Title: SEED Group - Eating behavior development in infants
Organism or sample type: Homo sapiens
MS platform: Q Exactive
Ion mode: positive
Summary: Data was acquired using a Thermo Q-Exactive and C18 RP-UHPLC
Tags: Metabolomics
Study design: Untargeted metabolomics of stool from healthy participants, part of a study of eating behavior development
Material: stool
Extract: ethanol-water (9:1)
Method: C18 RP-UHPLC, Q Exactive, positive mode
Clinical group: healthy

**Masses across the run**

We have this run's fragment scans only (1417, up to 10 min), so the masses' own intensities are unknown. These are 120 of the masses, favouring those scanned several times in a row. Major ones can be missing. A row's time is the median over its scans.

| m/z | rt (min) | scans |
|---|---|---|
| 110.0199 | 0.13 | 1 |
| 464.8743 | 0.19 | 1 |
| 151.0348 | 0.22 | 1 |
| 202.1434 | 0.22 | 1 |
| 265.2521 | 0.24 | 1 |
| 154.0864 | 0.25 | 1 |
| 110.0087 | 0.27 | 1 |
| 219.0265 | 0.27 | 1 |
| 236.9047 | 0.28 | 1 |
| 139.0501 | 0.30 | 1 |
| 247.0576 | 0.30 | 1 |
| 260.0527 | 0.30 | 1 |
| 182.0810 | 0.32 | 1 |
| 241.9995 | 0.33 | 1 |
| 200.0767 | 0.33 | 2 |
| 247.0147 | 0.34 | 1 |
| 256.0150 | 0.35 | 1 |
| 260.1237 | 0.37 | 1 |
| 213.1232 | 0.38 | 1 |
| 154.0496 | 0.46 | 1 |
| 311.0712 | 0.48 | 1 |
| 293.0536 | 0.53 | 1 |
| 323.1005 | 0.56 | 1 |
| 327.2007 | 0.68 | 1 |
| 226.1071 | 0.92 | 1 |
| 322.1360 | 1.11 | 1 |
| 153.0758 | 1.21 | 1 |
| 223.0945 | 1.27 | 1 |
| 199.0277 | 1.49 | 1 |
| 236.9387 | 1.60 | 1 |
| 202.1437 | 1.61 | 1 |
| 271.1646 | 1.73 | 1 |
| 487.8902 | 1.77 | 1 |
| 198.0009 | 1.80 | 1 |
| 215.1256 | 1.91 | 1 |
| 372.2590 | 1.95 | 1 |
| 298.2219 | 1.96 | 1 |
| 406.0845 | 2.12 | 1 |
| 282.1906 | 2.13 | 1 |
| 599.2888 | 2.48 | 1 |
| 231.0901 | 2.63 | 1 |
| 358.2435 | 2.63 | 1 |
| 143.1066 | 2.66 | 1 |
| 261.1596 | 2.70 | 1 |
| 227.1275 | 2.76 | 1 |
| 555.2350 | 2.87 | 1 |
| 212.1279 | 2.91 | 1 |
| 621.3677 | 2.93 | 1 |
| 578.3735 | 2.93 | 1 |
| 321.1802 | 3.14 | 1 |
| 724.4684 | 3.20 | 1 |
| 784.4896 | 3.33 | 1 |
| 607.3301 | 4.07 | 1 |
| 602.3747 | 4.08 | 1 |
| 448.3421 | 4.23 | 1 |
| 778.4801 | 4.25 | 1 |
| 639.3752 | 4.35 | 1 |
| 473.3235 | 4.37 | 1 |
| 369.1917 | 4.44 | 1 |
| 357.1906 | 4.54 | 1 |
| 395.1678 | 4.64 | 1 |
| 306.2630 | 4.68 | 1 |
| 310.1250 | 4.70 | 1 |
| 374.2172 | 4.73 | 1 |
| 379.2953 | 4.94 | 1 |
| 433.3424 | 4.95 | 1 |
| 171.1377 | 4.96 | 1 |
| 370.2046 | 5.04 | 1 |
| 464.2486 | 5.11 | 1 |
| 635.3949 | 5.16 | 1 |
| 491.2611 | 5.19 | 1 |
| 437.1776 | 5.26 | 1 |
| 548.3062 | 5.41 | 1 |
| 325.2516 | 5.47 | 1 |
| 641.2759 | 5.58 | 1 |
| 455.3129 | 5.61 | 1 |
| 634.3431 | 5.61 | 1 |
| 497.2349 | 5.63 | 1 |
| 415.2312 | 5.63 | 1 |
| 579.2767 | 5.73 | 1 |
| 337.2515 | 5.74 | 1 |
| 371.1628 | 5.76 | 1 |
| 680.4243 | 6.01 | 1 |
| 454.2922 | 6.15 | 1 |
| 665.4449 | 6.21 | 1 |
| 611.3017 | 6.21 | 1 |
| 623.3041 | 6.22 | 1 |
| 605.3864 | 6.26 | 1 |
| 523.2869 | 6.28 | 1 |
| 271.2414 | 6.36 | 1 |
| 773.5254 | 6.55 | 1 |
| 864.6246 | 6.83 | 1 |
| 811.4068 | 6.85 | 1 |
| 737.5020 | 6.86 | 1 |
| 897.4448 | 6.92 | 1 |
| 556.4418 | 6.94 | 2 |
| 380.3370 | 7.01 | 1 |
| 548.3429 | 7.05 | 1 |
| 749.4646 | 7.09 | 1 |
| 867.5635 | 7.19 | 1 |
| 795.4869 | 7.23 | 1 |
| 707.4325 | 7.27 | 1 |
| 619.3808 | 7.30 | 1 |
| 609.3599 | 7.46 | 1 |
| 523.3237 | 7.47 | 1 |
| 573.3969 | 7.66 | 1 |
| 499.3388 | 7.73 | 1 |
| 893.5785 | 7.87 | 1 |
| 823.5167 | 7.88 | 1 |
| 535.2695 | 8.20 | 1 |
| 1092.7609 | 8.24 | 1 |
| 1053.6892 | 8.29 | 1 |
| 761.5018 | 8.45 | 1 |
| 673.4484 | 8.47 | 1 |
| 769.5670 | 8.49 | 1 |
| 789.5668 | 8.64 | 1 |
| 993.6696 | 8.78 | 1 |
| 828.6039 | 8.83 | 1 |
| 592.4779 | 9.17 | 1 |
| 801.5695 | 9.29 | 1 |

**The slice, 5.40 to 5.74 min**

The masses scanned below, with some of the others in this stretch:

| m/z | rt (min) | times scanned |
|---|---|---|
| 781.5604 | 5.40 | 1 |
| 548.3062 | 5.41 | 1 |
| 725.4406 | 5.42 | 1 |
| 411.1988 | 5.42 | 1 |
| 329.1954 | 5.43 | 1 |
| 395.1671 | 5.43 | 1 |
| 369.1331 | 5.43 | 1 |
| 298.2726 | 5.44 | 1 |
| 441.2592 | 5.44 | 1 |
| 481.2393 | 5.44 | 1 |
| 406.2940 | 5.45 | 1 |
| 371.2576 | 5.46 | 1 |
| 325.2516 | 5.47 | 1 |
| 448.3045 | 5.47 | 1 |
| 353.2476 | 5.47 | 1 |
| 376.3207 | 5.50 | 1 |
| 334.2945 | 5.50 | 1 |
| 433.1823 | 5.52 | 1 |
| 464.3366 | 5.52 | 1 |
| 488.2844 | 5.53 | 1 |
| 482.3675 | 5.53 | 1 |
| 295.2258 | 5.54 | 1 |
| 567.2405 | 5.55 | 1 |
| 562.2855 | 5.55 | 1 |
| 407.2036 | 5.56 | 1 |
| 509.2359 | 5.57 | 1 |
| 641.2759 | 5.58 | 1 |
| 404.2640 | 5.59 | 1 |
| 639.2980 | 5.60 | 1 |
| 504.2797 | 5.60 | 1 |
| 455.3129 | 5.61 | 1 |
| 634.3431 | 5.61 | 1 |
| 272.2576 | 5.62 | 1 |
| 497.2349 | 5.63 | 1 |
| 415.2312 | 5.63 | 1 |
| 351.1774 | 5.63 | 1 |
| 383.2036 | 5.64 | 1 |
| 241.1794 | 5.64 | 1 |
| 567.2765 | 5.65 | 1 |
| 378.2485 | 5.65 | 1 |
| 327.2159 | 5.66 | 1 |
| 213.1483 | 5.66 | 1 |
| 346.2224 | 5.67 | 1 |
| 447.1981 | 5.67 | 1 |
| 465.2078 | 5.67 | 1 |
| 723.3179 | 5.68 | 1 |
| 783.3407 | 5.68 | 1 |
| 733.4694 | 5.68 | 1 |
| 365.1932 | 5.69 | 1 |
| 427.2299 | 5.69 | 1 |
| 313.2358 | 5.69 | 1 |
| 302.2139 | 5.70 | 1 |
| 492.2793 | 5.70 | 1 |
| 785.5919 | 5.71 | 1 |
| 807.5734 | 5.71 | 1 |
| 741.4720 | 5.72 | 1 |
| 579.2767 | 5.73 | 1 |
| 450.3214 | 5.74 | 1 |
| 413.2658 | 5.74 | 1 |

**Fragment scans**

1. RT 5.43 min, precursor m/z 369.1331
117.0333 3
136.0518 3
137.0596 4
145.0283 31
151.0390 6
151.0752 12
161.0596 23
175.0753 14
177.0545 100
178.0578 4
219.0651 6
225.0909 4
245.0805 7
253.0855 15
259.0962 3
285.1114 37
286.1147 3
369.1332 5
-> [M+H]+, C21H20O6, COc1cc(C=CC(=O)CC(=O)C=Cc2ccc(O)c(OC)c2)ccc1O, curcumin [level 2] Could also be COc1cc(C=CC(=O)C=C(O)C=Cc2ccc(O)c(OC)c2)ccc1O.
Assigned peaks:
- 117.0333: C8H5O+
- 137.0596: C8H9O2+
- 145.0283: C9H5O2+
- 151.0390: C8H7O3+
- 151.0752: C9H11O2+
- 161.0596: C10H9O2+
- 175.0753: C11H11O2+
- 177.0545: C10H9O3+
- 219.0651: C12H11O4+
- 225.0909: C15H13O2+
- 245.0805: C14H13O4+
- 253.0855: C16H13O3+
- 259.0962: C15H15O4+
- 285.1114: C17H17O4+ (loss of C4H4O2)
- 369.1332: precursor

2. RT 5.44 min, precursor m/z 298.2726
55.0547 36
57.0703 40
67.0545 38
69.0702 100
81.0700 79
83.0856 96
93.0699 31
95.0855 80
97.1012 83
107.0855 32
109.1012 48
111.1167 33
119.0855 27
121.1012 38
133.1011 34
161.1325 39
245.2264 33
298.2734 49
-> Composition C18H36NO2+; not identified further.
Assigned peaks:
- 55.0547: C4H7+
- 57.0703: C4H9+
- 67.0545: C5H7+
- 69.0702: C5H9+
- 81.0700: C6H9+
- 83.0856: C6H11+
- 93.0699: C7H9+
- 95.0855: C7H11+
- 97.1012: C7H13+
- 107.0855: C8H11+
- 109.1012: C8H13+
- 111.1167: C8H15+
- 119.0855: C9H11+
- 121.1012: C9H13+
- 161.1325: C12H17+
- 245.2264: C18H29+ (loss of 2 H2O + NH3)
- 298.2734: precursor

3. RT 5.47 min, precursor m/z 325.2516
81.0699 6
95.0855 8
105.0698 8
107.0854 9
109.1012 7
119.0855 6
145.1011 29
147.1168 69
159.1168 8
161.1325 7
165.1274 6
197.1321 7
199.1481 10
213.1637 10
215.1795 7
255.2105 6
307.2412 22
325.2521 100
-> Composition C23H33O+; not identified further.
Assigned peaks:
- 81.0699: C6H9+
- 95.0855: C7H11+
- 105.0698: C8H9+
- 107.0854: C8H11+
- 109.1012: C8H13+
- 119.0855: C9H11+
- 145.1011: C11H13+
- 147.1168: C11H15+
- 159.1168: C12H15+
- 161.1325: C12H17+
- 165.1274: C11H17O+
- 197.1321: C15H17+
- 199.1481: C15H19+
- 213.1637: C16H21+
- 215.1795: C16H23+
- 255.2105: C19H27+ (loss of C4H6O)
- 307.2412: C23H31+ (loss of H2O)
- 325.2521: precursor

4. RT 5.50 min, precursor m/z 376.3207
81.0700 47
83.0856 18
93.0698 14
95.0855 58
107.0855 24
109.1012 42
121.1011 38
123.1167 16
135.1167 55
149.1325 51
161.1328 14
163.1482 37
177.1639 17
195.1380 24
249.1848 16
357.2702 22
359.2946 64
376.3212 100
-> Composition C24H42NO2+; not identified further.
Assigned peaks:
- 81.0700: C6H9+
- 83.0856: C6H11+
- 93.0698: C7H9+
- 95.0855: C7H11+
- 107.0855: C8H11+
- 109.1012: C8H13+
- 121.1011: C9H13+
- 123.1167: C9H15+
- 135.1167: C10H15+
- 149.1325: C11H17+
- 161.1328: C12H17+
- 163.1482: C12H19+
- 177.1639: C13H21+
- 195.1380: C12H19O2+
- 249.1848: C16H25O2+
- 359.2946: C24H39O2+ (loss of NH3)
- 376.3212: precursor

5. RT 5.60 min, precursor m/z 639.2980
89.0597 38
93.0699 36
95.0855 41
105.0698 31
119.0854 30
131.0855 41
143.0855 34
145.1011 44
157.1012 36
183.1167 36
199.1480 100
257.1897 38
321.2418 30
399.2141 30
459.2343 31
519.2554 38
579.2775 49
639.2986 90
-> Likely formula C30H48O13 ([M+Na]+, ion C30H48NaO13+). This ion alone may not settle the call.
Assigned peaks:
- 89.0597: C4H9O2+
- 93.0699: C7H9+
- 95.0855: C7H11+
- 105.0698: C8H9+
- 119.0854: C9H11+
- 131.0855: C10H11+
- 143.0855: C11H11+
- 145.1011: C11H13+
- 157.1012: C12H13+
- 183.1167: C14H15+
- 199.1480: C15H19+
- 257.1897: C18H25O+
- 321.2418: C20H33O3+
- 399.2141: C22H32NaO5+
- 459.2343: C24H36NaO7+
- 519.2554: C26H40NaO9+
- 579.2775: C28H44NaO11+ (loss of C2H4O2)
- 639.2986: precursor

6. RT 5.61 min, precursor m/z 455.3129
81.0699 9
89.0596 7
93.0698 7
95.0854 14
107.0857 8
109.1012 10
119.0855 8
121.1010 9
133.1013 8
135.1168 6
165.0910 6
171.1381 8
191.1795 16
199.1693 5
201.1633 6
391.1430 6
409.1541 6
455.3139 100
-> Likely formula C27H44O4 ([M+Na]+, ion C27H44NaO4+). This ion alone may not settle the call.
Assigned peaks:
- 81.0699: C6H9+
- 93.0698: C7H9+
- 95.0854: C7H11+
- 107.0857: C8H11+
- 109.1012: C8H13+
- 119.0855: C9H11+
- 121.1010: C9H13+
- 135.1168: C10H15+
- 165.0910: C10H13O2+
- 171.1381: C10H19O2+
- 191.1795: C14H23+
- 199.1693: C12H23O2+
- 201.1633: C15H21+
- 455.3139: precursor

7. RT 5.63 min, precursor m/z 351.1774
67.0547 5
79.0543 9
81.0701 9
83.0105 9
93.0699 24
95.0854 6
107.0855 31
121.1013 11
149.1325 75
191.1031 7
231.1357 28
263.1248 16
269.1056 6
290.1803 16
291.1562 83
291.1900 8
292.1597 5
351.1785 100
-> Likely formula C17H28O6 ([M+Na]+, ion C17H28NaO6+).
Assigned peaks:
- 67.0547: C5H7+
- 79.0543: C6H7+
- 81.0701: C6H9+
- 83.0105: C2H4NaO2+
- 93.0699: C7H9+
- 95.0854: C7H11+
- 107.0855: C8H11+
- 121.1013: C9H13+
- 149.1325: C11H17+
- 191.1031: C10H16NaO2+
- 231.1357: C13H20NaO2+
- 263.1248: C13H20NaO4+ (loss of C4H8O2)
- 291.1562: C15H24NaO4+ (loss of C2H4O2)
- 351.1785: precursor

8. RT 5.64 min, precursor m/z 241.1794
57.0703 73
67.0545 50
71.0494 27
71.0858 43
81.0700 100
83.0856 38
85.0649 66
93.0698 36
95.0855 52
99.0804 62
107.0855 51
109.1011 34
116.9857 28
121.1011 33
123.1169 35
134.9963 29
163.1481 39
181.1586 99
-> Likely formula C14H24O3 ([M+H]+, ion C14H25O3+).
Assigned peaks:
- 57.0703: C4H9+
- 67.0545: C5H7+
- 71.0494: C4H7O+
- 71.0858: C5H11+
- 81.0700: C6H9+
- 83.0856: C6H11+
- 85.0649: C5H9O+
- 93.0698: C7H9+
- 95.0855: C7H11+
- 99.0804: C6H11O+
- 107.0855: C8H11+
- 109.1011: C8H13+
- 121.1011: C9H13+
- 123.1169: C9H15+
- 163.1481: C12H19+ (loss of C2H6O3)
- 181.1586: C12H21O+ (loss of C2H4O2)

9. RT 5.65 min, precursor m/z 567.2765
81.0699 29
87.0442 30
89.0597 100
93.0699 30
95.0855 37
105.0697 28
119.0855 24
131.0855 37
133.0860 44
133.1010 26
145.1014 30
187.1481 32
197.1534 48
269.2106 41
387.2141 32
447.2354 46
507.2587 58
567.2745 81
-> Likely formula C27H44O11 ([M+Na]+, ion C27H44NaO11+). This ion alone may not settle the call.
Assigned peaks:
- 81.0699: C6H9+
- 87.0442: C4H7O2+
- 89.0597: C4H9O2+
- 93.0699: C7H9+
- 95.0855: C7H11+
- 105.0697: C8H9+
- 119.0855: C9H11+
- 131.0855: C10H11+
- 145.1014: C11H13+
- 187.1481: C14H19+
- 197.1534: C12H21O2+
- 269.2106: C16H29O3+
- 387.2141: C21H32NaO5+
- 567.2745: precursor

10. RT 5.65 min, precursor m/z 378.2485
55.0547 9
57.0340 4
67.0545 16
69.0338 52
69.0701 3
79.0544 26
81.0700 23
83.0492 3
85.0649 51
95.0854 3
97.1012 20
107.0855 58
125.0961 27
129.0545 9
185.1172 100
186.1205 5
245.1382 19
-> Likely formula C18H32O7 ([M+NH4]+, ion C18H36NO7+).
Assigned peaks:
- 55.0547: C4H7+
- 57.0340: C3H5O+
- 67.0545: C5H7+
- 69.0338: C4H5O+
- 79.0544: C6H7+
- 81.0700: C6H9+
- 85.0649: C5H9O+
- 97.1012: C7H13+
- 107.0855: C8H11+
- 125.0961: C8H13O+
- 129.0545: C6H9O3+
- 185.1172: C10H17O3+
- 245.1382: C12H21O5+

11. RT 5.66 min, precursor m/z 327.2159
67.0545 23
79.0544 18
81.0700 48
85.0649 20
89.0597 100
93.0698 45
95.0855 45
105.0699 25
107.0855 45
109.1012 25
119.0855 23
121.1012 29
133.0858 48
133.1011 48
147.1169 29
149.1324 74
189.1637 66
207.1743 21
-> Likely formula C18H30O5 ([M+H]+, ion C18H31O5+). Class: Prenol lipids.
Assigned peaks:
- 67.0545: C5H7+
- 79.0544: C6H7+
- 81.0700: C6H9+
- 85.0649: C5H9O+
- 93.0698: C7H9+
- 95.0855: C7H11+
- 105.0699: C8H9+
- 107.0855: C8H11+
- 109.1012: C8H13+
- 119.0855: C9H11+
- 121.1012: C9H13+
- 147.1169: C11H15+
- 149.1324: C11H17+
- 189.1637: C14H21+
- 207.1743: C14H23O+

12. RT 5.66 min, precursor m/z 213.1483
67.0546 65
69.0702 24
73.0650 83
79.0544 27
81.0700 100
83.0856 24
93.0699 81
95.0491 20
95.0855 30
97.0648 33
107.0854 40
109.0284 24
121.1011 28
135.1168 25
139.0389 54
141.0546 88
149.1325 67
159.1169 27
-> Likely formula C12H20O3 ([M+H]+, ion C12H21O3+).
Assigned peaks:
- 67.0546: C5H7+
- 69.0702: C5H9+
- 73.0650: C4H9O+
- 79.0544: C6H7+
- 81.0700: C6H9+
- 83.0856: C6H11+
- 93.0699: C7H9+
- 95.0491: C6H7O+
- 95.0855: C7H11+
- 97.0648: C6H9O+
- 107.0854: C8H11+
- 109.0284: C6H5O2+
- 121.1011: C9H13+ (loss of C3H8O3)
- 135.1168: C10H15+ (loss of C2H6O3)
- 141.0546: C7H9O3+ (loss of C5H12)
- 149.1325: C11H17+ (loss of CH2O2 + H2O)
- 159.1169: C12H15+ (loss of 3 H2O)

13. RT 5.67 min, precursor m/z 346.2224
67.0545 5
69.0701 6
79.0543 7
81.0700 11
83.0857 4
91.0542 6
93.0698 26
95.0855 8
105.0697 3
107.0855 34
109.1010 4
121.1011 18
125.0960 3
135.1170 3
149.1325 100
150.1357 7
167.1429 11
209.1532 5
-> Comes out with scan 7, and together they fit one molecule, C17H28O6, as [M+Na]+ there and [M+NH4]+ here. The ion is then C17H32NO6+.
Assigned peaks:
- 67.0545: C5H7+
- 69.0701: C5H9+
- 79.0543: C6H7+
- 81.0700: C6H9+
- 83.0857: C6H11+
- 91.0542: C7H7+
- 93.0698: C7H9+
- 95.0855: C7H11+
- 107.0855: C8H11+
- 121.1011: C9H13+
- 149.1325: C11H17+
- 167.1429: C11H19O+
- 209.1532: C13H21O2+

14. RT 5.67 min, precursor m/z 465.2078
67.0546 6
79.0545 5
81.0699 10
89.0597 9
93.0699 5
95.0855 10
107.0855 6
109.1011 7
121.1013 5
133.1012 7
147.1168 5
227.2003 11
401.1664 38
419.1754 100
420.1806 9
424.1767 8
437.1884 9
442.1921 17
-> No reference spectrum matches. No confident formula. Small ions: 147.1168 C11H15+, 121.1013 C9H13+, 109.1011 C8H13+, 107.0855 C8H11+, 95.0855 C7H11+, 89.0597 C4H9O2+, 81.0699 C6H9+, 79.0545 C6H7+, 67.0546 C5H7+.

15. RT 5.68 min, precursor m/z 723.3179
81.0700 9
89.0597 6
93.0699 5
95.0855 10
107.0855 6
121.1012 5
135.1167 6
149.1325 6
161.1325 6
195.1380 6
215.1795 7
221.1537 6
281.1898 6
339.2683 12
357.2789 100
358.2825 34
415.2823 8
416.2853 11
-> Likely formula C34H52O15 ([M+Na]+, ion C34H52NaO15+). This ion alone may not settle the call.
Assigned peaks:
- 81.0700: C6H9+
- 89.0597: C4H9O2+
- 93.0699: C7H9+
- 95.0855: C7H11+
- 107.0855: C8H11+
- 121.1012: C9H13+
- 135.1167: C10H15+
- 149.1325: C11H17+
- 161.1325: C12H17+
- 195.1380: C12H19O2+
- 215.1795: C16H23+
- 221.1537: C14H21O2+
- 281.1898: C20H25O+
- 339.2683: C24H35O+
- 357.2789: C24H37O2+

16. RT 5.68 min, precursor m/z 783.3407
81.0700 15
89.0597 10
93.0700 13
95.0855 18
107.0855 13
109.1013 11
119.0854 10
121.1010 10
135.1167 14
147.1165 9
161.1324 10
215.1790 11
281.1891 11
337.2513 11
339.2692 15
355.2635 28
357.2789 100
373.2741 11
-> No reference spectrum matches. No confident formula. Small ions: 161.1324 C12H17+, 147.1165 C11H15+, 135.1167 C10H15+, 121.1010 C9H13+, 119.0854 C9H11+, 109.1013 C8H13+, 107.0855 C8H11+, 95.0855 C7H11+, 93.0700 C7H9+, 89.0597 C4H9O2+, 81.0700 C6H9+.

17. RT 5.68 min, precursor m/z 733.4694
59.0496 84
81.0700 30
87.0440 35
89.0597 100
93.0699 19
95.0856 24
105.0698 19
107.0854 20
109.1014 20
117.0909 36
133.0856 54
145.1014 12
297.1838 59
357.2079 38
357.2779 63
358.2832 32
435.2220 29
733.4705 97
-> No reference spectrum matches. Ranked ion formulas (unconfirmed): C38H69O13+ 0.09. Small ions: 145.1014 C11H13+, 109.1014 C8H13+, 107.0854 C8H11+, 105.0698 C8H9+, 95.0856 C7H11+, 93.0699 C7H9+, 89.0597 C4H9O2+, 87.0440 C4H7O2+, 81.0700 C6H9+, 59.0496 C3H7O+.

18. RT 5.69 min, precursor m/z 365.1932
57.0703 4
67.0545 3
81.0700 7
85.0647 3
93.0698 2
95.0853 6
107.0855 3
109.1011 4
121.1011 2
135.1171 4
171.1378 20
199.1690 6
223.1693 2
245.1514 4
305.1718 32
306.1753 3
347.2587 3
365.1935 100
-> Likely formula C18H30O6 ([M+Na]+, ion C18H30NaO6+).
Assigned peaks:
- 57.0703: C4H9+
- 67.0545: C5H7+
- 81.0700: C6H9+
- 85.0647: C5H9O+
- 93.0698: C7H9+
- 95.0853: C7H11+
- 107.0855: C8H11+
- 109.1011: C8H13+
- 121.1011: C9H13+
- 135.1171: C10H15+
- 171.1378: C10H19O2+
- 199.1690: C12H23O2+
- 223.1693: C14H23O2+
- 245.1514: C14H22NaO2+
- 305.1718: C16H26NaO4+ (loss of C2H4O2)
- 365.1935: precursor
Candidates for C18H30O6 [M+Na]+, with the chance of each:
- 0.07 (5,9-diacetyloxycyclododecyl) acetate, CC(=O)OC1CCCC(OC(C)=O)CCCC(OC(C)=O)CCC1
- 0.04 CCCCCCC1OC2(CCCCO2)C(OC(C)=O)C1OC(C)=O
- 0.89 not listed

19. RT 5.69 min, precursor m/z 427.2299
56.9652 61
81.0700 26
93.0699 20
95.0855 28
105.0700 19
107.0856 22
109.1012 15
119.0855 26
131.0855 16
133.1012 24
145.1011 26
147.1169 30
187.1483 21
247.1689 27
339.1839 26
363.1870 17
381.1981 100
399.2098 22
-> Tentative composition C20H36NaO8+. This ion alone may not settle the call.
Assigned peaks:
- 81.0700: C6H9+
- 93.0699: C7H9+
- 95.0855: C7H11+
- 105.0700: C8H9+
- 107.0856: C8H11+
- 109.1012: C8H13+
- 119.0855: C9H11+
- 131.0855: C10H11+
- 145.1011: C11H13+
- 147.1169: C11H15+
- 187.1483: C14H19+

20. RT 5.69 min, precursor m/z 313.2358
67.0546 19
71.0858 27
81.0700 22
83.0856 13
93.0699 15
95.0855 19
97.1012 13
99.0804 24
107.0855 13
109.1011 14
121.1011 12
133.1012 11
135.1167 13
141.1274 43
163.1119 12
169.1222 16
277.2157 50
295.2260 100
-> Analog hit: FA 18:2;O | [M+H]+ | delta +15.9949 | +O. That gives C18H32O4 ([M+H]+). Probably an extra oxygen (hydroxylated or oxidized form); the site is not known. The formula is firmer than the structure.
Assigned peaks:
- 67.0546: C5H7+
- 71.0858: C5H11+
- 81.0700: C6H9+
- 83.0856: C6H11+
- 93.0699: C7H9+
- 95.0855: C7H11+
- 97.1012: C7H13+
- 99.0804: C6H11O+
- 107.0855: C8H11+
- 109.1011: C8H13+
- 121.1011: C9H13+
- 135.1167: C10H15+
- 163.1119: C11H15O+
- 169.1222: C10H17O2+
- 277.2157: C18H29O2+ (loss of 2 H2O)
- 295.2260: C18H31O3+ (loss of H2O)

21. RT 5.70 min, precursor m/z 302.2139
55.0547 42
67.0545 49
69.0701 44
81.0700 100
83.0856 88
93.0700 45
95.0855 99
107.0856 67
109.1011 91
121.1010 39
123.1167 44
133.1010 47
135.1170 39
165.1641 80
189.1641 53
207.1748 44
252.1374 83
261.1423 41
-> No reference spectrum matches. Ranked ion formulas (unconfirmed): C16H32NO2S+ 0.60. The first would be C16H31NO2S as [M+H]+. Assuming C16H32NO2S+: peaks explained: 207.1748 C14H23O+, 189.1641 C14H21+, 165.1641 C12H21+, 135.1170 C10H15+, 123.1167 C9H15+, 121.1010 C9H13+, 109.1011 C8H13+, 107.0856 C8H11+, 95.0855 C7H11+, 93.0700 C7H9+, 83.0856 C6H11+, 81.0700 C6H9+, 69.0701 C5H9+, 67.0545 C5H7+, 55.0547 C4H7+.

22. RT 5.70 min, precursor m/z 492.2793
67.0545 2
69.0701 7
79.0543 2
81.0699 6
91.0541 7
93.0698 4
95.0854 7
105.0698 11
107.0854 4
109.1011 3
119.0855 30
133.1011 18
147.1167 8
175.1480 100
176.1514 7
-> Likely formula C23H38O10 ([M+NH4]+, ion C23H42NO10+). Class: Carboxylic acids and derivatives.
Assigned peaks:
- 69.0701: C5H9+
- 81.0699: C6H9+
- 91.0541: C7H7+
- 93.0698: C7H9+
- 95.0854: C7H11+
- 105.0698: C8H9+
- 107.0854: C8H11+
- 119.0855: C9H11+
- 147.1167: C11H15+
- 175.1480: C13H19+

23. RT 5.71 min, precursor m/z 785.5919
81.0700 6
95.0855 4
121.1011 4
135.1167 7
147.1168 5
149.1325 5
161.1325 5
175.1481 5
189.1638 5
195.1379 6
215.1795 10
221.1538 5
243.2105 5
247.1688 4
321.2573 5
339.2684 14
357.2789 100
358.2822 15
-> Composition C48H81O8+; not identified further. Class: Steroids and steroid derivatives.
Assigned peaks:
- 81.0700: C6H9+
- 95.0855: C7H11+
- 121.1011: C9H13+
- 135.1167: C10H15+
- 147.1168: C11H15+
- 149.1325: C11H17+
- 161.1325: C12H17+
- 175.1481: C13H19+
- 189.1638: C14H21+
- 195.1379: C12H19O2+
- 215.1795: C16H23+
- 221.1538: C14H21O2+
- 243.2105: C18H27+
- 247.1688: C16H23O2+
- 321.2573: C24H33+
- 339.2684: C24H35O+
- 357.2789: C24H37O2+

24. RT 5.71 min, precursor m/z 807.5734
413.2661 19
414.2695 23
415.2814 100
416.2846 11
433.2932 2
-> Composition C48H80NaO8+; not identified further. Class: Steroids and steroid derivatives.
Assigned peaks:
- 413.2661: C24H38NaO4+
- 415.2814: C24H40NaO4+

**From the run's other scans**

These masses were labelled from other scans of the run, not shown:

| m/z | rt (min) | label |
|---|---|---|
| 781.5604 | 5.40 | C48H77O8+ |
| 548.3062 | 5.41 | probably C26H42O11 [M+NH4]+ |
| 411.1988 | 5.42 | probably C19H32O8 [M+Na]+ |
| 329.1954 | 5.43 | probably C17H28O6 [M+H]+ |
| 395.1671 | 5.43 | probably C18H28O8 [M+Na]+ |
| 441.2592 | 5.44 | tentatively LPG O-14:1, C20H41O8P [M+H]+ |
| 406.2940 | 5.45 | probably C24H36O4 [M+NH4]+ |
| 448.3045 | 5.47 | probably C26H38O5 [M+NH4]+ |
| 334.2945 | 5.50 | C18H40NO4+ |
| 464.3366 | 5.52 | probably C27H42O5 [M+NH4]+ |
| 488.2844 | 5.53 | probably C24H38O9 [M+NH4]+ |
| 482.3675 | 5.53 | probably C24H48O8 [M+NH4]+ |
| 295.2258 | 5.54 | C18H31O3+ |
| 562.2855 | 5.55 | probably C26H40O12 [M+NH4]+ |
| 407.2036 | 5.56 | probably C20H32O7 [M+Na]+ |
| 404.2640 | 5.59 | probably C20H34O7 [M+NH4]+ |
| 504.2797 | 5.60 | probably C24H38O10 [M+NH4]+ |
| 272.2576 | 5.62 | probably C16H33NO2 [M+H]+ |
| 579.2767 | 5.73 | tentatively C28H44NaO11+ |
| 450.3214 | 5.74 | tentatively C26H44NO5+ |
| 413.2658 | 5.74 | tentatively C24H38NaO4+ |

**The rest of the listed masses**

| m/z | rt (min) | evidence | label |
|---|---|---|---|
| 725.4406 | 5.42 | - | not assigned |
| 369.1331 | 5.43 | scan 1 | putatively curcumin or an isomer, C21H20O6 [M+H]+ |
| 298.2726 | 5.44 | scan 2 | C18H36NO2+ |
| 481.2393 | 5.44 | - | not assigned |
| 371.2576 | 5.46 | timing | probably [M+H-H2O]+ of the molecule that gives 406.2940 (C24H36O4) |
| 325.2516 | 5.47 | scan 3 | C23H33O+ |
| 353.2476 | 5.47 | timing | probably [M+H-2H2O]+ of the molecule that gives 406.2940 (C24H36O4) |
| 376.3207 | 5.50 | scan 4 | C24H42NO2+ |
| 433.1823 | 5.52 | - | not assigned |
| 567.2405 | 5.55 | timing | probably [M+Na]+ of the molecule that gives 562.2855 (C26H40O12) |
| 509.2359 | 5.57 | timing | probably [M+Na]+ of the molecule that gives 504.2797 (C24H38O10) |
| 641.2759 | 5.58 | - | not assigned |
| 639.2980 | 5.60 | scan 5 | probably C30H48O13 [M+Na]+ |
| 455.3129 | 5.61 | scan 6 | probably C27H44O4 [M+Na]+ |
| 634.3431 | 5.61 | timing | probably [M+NH4]+ of the molecule that gives 639.2980 (C30H48O13) |
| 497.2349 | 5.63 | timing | probably [M+Na]+ of the molecule that gives 492.2793 (C23H38O10) |
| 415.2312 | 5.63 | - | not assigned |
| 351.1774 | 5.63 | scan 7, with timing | probably [M+Na]+ of the molecule that gives 346.2224 (C17H28O6) |
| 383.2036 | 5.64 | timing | probably [M+Na]+ of the molecule that gives 378.2485 (C18H32O7) |
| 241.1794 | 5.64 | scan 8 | probably C14H24O3 [M+H]+ |
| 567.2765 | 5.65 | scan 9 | probably C27H44O11 [M+Na]+ |
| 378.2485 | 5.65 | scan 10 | probably C18H32O7 [M+NH4]+ |
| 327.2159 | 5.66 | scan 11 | probably C18H30O5 [M+H]+ |
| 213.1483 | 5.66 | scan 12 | probably C12H20O3 [M+H]+ |
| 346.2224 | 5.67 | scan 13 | probably C17H28O6 [M+NH4]+ |
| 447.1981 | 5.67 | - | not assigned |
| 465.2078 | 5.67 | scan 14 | not assigned |
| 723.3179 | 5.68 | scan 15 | probably C34H52O15 [M+Na]+ |
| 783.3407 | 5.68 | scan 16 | not assigned |
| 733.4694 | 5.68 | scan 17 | not assigned |
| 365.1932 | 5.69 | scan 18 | probably C18H30O6 [M+Na]+ |
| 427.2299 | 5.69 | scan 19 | tentatively C20H36NaO8+ |
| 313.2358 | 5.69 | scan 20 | probably C18H32O4 [M+H]+ |
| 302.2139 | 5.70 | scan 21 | not assigned |
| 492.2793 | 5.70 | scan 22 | probably C23H38O10 [M+NH4]+ |
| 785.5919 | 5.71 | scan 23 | C48H81O8+ |
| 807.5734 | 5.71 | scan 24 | C48H80NaO8+ |
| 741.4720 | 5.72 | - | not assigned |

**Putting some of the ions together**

- At 5.45 min, 3 masses probably come from one molecule, C24H36O4: 406.2940 [M+NH4]+, 371.2576 [M+H-H2O]+ and 353.2476 [M+H-2H2O]+.
- At 5.55 min, 2 masses probably come from one molecule, C26H40O12: 562.2855 [M+NH4]+ and 567.2405 [M+Na]+.
- At 5.60 min, 2 masses probably come from one molecule, C30H48O13: 639.2980 [M+Na]+ and 634.3431 [M+NH4]+.
- At 5.60 min, 2 masses probably come from one molecule, C24H38O10: 504.2797 [M+NH4]+ and 509.2359 [M+Na]+.
- At 5.65 min, 2 masses probably come from one molecule, C18H32O7: 378.2485 [M+NH4]+ and 383.2036 [M+Na]+.
- At 5.67 min, 2 masses probably come from one molecule, C17H28O6: 346.2224 [M+NH4]+ and 351.1774 [M+Na]+.
- At 5.70 min, 2 masses probably come from one molecule, C23H38O10: 492.2793 [M+NH4]+ and 497.2349 [M+Na]+.